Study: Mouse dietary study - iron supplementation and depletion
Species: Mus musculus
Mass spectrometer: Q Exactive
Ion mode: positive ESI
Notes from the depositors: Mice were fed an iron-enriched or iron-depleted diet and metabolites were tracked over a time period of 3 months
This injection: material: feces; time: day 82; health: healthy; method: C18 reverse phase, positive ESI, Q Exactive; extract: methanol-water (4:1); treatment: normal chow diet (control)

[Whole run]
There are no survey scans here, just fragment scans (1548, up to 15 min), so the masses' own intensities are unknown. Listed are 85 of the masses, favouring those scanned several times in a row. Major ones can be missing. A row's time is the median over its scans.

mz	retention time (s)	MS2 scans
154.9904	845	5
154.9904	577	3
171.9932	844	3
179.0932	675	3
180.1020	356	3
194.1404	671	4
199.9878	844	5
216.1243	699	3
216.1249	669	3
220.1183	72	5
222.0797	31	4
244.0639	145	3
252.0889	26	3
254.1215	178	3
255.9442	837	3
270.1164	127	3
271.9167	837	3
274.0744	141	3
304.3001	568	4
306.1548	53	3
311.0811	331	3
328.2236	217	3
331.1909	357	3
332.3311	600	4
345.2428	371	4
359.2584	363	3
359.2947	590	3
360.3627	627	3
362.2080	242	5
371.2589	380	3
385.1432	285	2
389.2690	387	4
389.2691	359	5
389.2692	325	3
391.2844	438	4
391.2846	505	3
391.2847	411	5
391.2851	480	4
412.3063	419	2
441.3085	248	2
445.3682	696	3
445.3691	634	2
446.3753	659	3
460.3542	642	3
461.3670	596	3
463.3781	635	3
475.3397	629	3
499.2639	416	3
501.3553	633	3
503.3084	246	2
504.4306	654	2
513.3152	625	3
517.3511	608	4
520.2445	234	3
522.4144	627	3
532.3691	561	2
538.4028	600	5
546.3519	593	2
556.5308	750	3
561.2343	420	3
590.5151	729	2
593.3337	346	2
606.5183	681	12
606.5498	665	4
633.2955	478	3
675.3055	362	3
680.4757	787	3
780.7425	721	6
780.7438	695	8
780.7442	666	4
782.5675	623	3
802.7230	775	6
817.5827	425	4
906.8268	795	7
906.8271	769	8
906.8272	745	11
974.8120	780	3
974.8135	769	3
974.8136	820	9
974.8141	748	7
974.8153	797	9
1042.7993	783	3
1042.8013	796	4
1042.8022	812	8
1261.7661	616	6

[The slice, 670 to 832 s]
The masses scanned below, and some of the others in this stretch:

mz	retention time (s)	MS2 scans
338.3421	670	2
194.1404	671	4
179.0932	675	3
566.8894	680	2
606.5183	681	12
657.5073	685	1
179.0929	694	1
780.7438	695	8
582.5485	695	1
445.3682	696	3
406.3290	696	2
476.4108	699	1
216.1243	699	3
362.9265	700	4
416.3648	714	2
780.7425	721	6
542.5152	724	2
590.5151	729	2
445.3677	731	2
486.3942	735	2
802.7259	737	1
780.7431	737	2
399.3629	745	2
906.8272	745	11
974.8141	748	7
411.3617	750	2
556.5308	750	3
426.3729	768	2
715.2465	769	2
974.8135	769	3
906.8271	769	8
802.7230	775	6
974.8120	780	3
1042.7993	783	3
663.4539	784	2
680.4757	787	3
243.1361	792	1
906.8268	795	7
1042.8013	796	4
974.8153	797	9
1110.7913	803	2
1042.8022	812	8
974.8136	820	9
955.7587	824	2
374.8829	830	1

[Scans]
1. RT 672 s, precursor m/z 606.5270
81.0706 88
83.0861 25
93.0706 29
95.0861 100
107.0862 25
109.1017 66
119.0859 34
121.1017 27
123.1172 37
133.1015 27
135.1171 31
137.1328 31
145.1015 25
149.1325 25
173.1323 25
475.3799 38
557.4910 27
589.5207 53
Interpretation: Low-mass fragments fit 149.1325 C11H17+, 145.1015 C11H13+, 137.1328 C10H17+, 135.1171 C10H15+, 133.1015 C10H13+, 123.1172 C9H15+, 121.1017 C9H13+, 119.0859 C9H11+, 109.1017 C8H13+, 107.0862 C8H11+, 95.0861 C7H11+, 93.0706 C7H9+, 83.0861 C6H11+, 81.0706 C6H9+. Ranked ion formulas (unconfirmed): C41H68NO2+ 0.30. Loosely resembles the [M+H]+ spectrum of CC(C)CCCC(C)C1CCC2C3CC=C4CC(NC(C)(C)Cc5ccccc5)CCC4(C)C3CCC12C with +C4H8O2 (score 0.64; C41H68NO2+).

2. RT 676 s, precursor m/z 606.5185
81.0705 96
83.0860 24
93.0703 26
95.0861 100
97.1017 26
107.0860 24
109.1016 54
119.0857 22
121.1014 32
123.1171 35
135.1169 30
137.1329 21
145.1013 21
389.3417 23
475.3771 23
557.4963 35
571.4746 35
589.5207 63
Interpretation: Low-mass fragments fit 145.1013 C11H13+, 137.1329 C10H17+, 135.1169 C10H15+, 123.1171 C9H15+, 121.1014 C9H13+, 119.0857 C9H11+, 109.1016 C8H13+, 107.0860 C8H11+, 97.1017 C7H13+, 95.0861 C7H11+, 93.0703 C7H9+, 83.0860 C6H11+, 81.0705 C6H9+.

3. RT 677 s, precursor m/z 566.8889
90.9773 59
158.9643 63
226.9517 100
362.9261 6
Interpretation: Likely salt cluster ion. (p = 0.80)

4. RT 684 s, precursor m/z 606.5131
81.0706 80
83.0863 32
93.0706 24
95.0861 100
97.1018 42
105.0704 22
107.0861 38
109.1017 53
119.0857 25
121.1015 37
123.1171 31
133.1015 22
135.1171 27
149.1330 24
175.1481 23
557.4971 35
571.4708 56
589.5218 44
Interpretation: Ion formula probably C37H68NO5+. (p = 0.71).
Peaks: 175.1481 C13H19+ | 149.1330 C11H17+ | 135.1171 C10H15+ | 133.1015 C10H13+ | 123.1171 C9H15+ | 121.1015 C9H13+ | 119.0857 C9H11+ | 109.1017 C8H13+ | 107.0861 C8H11+ | 105.0704 C8H9+ | 97.1018 C7H13+ | 95.0861 C7H11+ | 93.0706 C7H9+ | 83.0863 C6H11+ | 81.0706 C6H9+

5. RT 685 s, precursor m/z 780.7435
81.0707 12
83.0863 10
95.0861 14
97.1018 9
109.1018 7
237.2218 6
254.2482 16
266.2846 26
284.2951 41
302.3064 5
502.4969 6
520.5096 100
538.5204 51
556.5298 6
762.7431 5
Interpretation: [M+H]+ of C49H97NO5; a weak lead is CCCCCCCCCCCCCCCC(O)C(CO)NC(=O)CC(CCCCCCCCCCCCC)OC(=O)CCCCCCCCCCCCCC or something close to it. (p = 0.52). Likely class: Fatty Acyls.
Peaks: 556.5298 C34H70NO4+ | 538.5204 C34H68NO3+ | 520.5096 C34H66NO2+ | 302.3064 C18H40NO2+ | 284.2951 C18H38NO+ | 266.2846 C18H36N+ | 254.2482 C16H32NO+ | 237.2218 C16H29O+ | 109.1018 C8H13+ | 97.1018 C7H13+ | 95.0861 C7H11+ | 83.0863 C6H11+ | 81.0707 C6H9+
Ranked candidates for C49H97NO5 [M+H]+: CCCCCCCCCCCCCCCC(O)C(CO)NC(=O)CC(CCCCCCCCCCCCC)OC(=O)CCCCCCCCCCCCCC (0.39) | CCCCCCCCCCCCCCCC(O)C(CO)NC(=O)CCCCCCCCCCCCCCCOC(=O)CCCCCCCCCCCCCC (0.05) | not listed (0.56)

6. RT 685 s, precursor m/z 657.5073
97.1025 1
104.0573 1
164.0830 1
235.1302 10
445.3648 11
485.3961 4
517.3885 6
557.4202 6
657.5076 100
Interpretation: Ion formula probably C39H70NaO6+. Another ion of the same compound would help confirm this. (p = 0.54).
Peaks: 657.5076 precursor | 557.4202 C33H58NaO5+ | 235.1302 C12H20NaO3+ | 97.1025 C7H13+

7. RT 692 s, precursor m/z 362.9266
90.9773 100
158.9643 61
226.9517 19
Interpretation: Likely salt cluster ion. (p = 0.80)

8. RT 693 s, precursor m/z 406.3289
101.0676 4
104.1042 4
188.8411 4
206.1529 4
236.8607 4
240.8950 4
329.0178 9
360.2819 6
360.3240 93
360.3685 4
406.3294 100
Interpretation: Ion formula probably C23H45NNaO3+. This scan alone may not settle the call. (p = 0.80).
Peaks: 406.3294 precursor | 360.3240 C22H43NNaO+ (loss of CH2O2) | 206.1529 C11H21NNaO+
Ranked candidates for C23H45NO3 [M+Na]+: Serinolamide A, CCCCCCCCCCCCCC=CCCC(=O)N(C)C(CO)COC (0.20) | 11-(dodecanoylamino)undecanoic acid, CCCCCCCCCCCC(=O)NCCCCCCCCCCC(=O)O (0.04) | not listed (0.76)

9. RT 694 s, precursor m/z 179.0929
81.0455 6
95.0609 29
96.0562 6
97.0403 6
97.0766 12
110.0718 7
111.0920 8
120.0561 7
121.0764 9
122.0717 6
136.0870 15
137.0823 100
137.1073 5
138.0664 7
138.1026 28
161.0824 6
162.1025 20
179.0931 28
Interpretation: Composition C8H11N4O+; not identified further. (p = 0.96).
Peaks: 179.0931 precursor | 161.0824 C8H9N4+ (loss of H2O) | 138.0664 C6H8N3O+ (loss of C2H3N) | 137.0823 C6H9N4+ (loss of C2H2O) | 136.0870 C7H10N3+ (loss of HNCO) | 122.0717 C6H8N3+ (loss of C2H3NO) | 121.0764 C7H9N2+ (loss of CH2N2O) | 120.0561 C6H6N3+ (loss of C2H5NO) | 111.0920 C6H11N2+ (loss of C2N2O) | 110.0718 C5H8N3+ (loss of C3H3NO) | 97.0766 C5H9N2+ (loss of C3H2N2O) | 97.0403 C4H5N2O+ (loss of C4H6N2) | 96.0562 C4H6N3+ (loss of C4H5NO) | 95.0609 C5H7N2+ (loss of C3H4N2O) | 81.0455 C4H5N2+ (loss of C4H6N2O)

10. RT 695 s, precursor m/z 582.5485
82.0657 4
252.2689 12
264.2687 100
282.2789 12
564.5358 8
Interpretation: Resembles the [M+H]+ spectrum of Cer 36:2;O2 (m/z 564.5350); the precursor differs by +H2O. 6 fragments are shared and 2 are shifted. Ion formula C36H72NO4+. Likely change: water added: a hydrated form, or a less dehydrated ion of the same compound. Treat the relationship as a lead only.
Peaks: 564.5358 C36H70NO3+ (loss of H2O) | 264.2687 C18H34N+ | 252.2689 C17H34N+

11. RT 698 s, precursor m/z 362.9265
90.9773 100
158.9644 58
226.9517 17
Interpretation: Likely salt cluster ion. (p = 0.94)

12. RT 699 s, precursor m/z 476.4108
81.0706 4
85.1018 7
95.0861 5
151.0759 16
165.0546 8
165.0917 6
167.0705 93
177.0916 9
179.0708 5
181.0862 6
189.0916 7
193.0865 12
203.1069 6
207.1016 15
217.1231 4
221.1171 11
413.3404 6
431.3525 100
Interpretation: Ion formula probably C30H54NO3+. The call may need more than this one scan. (p = 0.65).
Peaks: 431.3525 C28H47O3+ (loss of C2H7N) | 221.1171 C13H17O3+ | 217.1231 C14H17O2+ | 207.1016 C12H15O3+ | 203.1069 C13H15O2+ | 193.0865 C11H13O3+ | 189.0916 C12H13O2+ | 181.0862 C10H13O3+ | 179.0708 C10H11O3+ | 177.0916 C11H13O2+ | 167.0705 C9H11O3+ | 165.0917 C10H13O2+ | 165.0546 C9H9O3+ | 151.0759 C9H11O2+ | 95.0861 C7H11+ | 85.1018 C6H13+ | 81.0706 C6H9+

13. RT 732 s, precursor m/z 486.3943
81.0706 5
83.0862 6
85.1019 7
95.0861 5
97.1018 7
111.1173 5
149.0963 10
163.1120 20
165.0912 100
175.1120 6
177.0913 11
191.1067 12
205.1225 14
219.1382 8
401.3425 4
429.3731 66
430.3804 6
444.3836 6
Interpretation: Composition C31H52NO3+; not identified further. (p = 0.98). Likely class: Prenol lipids.
Peaks: 444.3836 C29H50NO2+ (loss of C2H2O) | 429.3731 C29H49O2+ (loss of C2H3NO) | 401.3425 C27H45O2+ (loss of C4H7NO) | 219.1382 C14H19O2+ | 205.1225 C13H17O2+ | 191.1067 C12H15O2+ | 177.0913 C11H13O2+ | 175.1120 C12H15O+ | 165.0912 C10H13O2+ | 163.1120 C11H15O+ | 149.0963 C10H13O+ | 111.1173 C8H15+ | 97.1018 C7H13+ | 95.0861 C7H11+ | 85.1019 C6H13+ | 83.0862 C6H11+ | 81.0706 C6H9+

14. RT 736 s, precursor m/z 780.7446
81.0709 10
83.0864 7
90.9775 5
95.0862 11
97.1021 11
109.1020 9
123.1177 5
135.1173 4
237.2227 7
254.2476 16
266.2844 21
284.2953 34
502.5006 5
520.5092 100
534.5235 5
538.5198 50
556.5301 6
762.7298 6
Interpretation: [M+H]+ of C49H97NO5; a weak lead is CCCCCCCCCCCCCCCC(O)C(CO)NC(=O)CC(CCCCCCCCCCCCC)OC(=O)CCCCCCCCCCCCCC or something close to it. (p = 0.52). Likely class: Fatty Acyls.
Peaks: 556.5301 C34H70NO4+ | 538.5198 C34H68NO3+ | 520.5092 C34H66NO2+ | 284.2953 C18H38NO+ | 266.2844 C18H36N+ | 237.2227 C16H29O+ | 135.1173 C10H15+ | 123.1177 C9H15+ | 109.1020 C8H13+ | 97.1021 C7H13+ | 95.0862 C7H11+ | 83.0864 C6H11+ | 81.0709 C6H9+
Ranked candidates for C49H97NO5 [M+H]+: CCCCCCCCCCCCCCCC(O)C(CO)NC(=O)CC(CCCCCCCCCCCCC)OC(=O)CCCCCCCCCCCCCC (0.39) | CCCCCCCCCCCCCCCC(O)C(CO)NC(=O)CCCCCCCCCCCCCCCOC(=O)CCCCCCCCCCCCCC (0.05) | not listed (0.56)

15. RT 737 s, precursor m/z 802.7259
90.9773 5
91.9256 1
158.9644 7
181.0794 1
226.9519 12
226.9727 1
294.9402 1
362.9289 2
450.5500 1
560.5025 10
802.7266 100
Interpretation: Comes out with scan 14, and the two masses fit one molecule, C49H97NO5, as [M+H]+ there and [M+Na]+ here. That would make the ion C49H97NNaO5+.

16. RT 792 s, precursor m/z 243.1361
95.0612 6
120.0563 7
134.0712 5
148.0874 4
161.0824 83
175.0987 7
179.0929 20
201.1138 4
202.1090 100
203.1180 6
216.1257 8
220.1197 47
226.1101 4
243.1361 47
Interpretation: Ion formula probably C12H15N6+. Another ion of the same compound would help confirm this. (p = 0.89).
Peaks: 243.1361 precursor | 226.1101 C12H12N5+ (loss of NH3) | 216.1257 C11H14N5+ (loss of HCN) | 202.1090 C10H12N5+ (loss of C2H3N) | 201.1138 C11H13N4+ (loss of CH2N2) | 175.0987 C9H11N4+ (loss of C3H4N2) | 161.0824 C8H9N4+ (loss of C4H6N2) | 148.0874 C8H10N3+ (loss of C4H5N3) | 134.0712 C7H8N3+ | 120.0563 C6H6N3+ | 95.0612 C5H7N2+

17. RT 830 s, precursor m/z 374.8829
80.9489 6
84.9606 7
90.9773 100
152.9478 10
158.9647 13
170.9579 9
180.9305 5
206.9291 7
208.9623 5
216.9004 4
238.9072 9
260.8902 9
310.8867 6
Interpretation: Likely inorganic or metal-containing ion. (p = 0.80)

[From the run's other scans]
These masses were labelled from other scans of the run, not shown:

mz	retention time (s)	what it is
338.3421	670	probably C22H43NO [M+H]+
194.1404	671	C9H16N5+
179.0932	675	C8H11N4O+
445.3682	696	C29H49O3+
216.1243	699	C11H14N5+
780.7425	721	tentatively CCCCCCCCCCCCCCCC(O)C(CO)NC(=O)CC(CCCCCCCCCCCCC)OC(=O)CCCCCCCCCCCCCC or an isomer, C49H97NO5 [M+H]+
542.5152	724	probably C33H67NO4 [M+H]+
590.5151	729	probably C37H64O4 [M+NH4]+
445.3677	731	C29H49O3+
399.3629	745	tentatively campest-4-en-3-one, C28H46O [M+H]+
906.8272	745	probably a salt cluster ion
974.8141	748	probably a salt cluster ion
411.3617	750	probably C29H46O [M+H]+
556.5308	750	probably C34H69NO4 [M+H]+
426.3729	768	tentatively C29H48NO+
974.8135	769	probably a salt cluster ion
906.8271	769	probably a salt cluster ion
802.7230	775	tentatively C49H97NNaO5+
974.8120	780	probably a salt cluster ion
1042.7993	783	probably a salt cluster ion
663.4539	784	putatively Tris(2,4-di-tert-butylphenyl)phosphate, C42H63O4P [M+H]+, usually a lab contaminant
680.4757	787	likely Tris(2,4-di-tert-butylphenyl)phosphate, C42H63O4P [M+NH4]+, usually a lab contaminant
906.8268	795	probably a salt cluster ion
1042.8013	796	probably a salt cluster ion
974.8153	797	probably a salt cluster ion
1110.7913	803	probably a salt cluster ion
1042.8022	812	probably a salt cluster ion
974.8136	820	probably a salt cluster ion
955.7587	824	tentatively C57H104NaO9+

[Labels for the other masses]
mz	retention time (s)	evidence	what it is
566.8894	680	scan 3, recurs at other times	probably a salt cluster ion (perhaps background, or a peak's tail)
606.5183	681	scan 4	tentatively C37H68NO5+
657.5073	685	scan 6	tentatively C39H70NaO6+
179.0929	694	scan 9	C8H11N4O+
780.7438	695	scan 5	tentatively CCCCCCCCCCCCCCCC(O)C(CO)NC(=O)CC(CCCCCCCCCCCCC)OC(=O)CCCCCCCCCCCCCC or an isomer, C49H97NO5 [M+H]+
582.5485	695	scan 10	C36H72NO4+
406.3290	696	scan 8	tentatively C23H45NNaO3+
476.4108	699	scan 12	tentatively C30H54NO3+
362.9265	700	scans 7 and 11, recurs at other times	probably a salt cluster ion (perhaps background, or a peak's tail)
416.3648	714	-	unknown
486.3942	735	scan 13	C31H52NO3+
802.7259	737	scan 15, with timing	probably [M+Na]+ of the molecule that gives 780.7431 (C49H97NO5)
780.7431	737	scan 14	tentatively CCCCCCCCCCCCCCCC(O)C(CO)NC(=O)CC(CCCCCCCCCCCCC)OC(=O)CCCCCCCCCCCCCC or an isomer, C49H97NO5 [M+H]+
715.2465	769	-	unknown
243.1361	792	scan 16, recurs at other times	tentatively C12H15N6+ (perhaps background, or a peak's tail)
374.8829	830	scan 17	probably an inorganic or metal-containing ion

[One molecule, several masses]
- At 737 s, 2 masses probably come from one molecule, tentatively CCCCCCCCCCCCCCCC(O)C(CO)NC(=O)CC(CCCCCCCCCCCCC)OC(=O)CCCCCCCCCCCCCC or an isomer (C49H97NO5): 780.7431 [M+H]+ and 802.7259 [M+Na]+.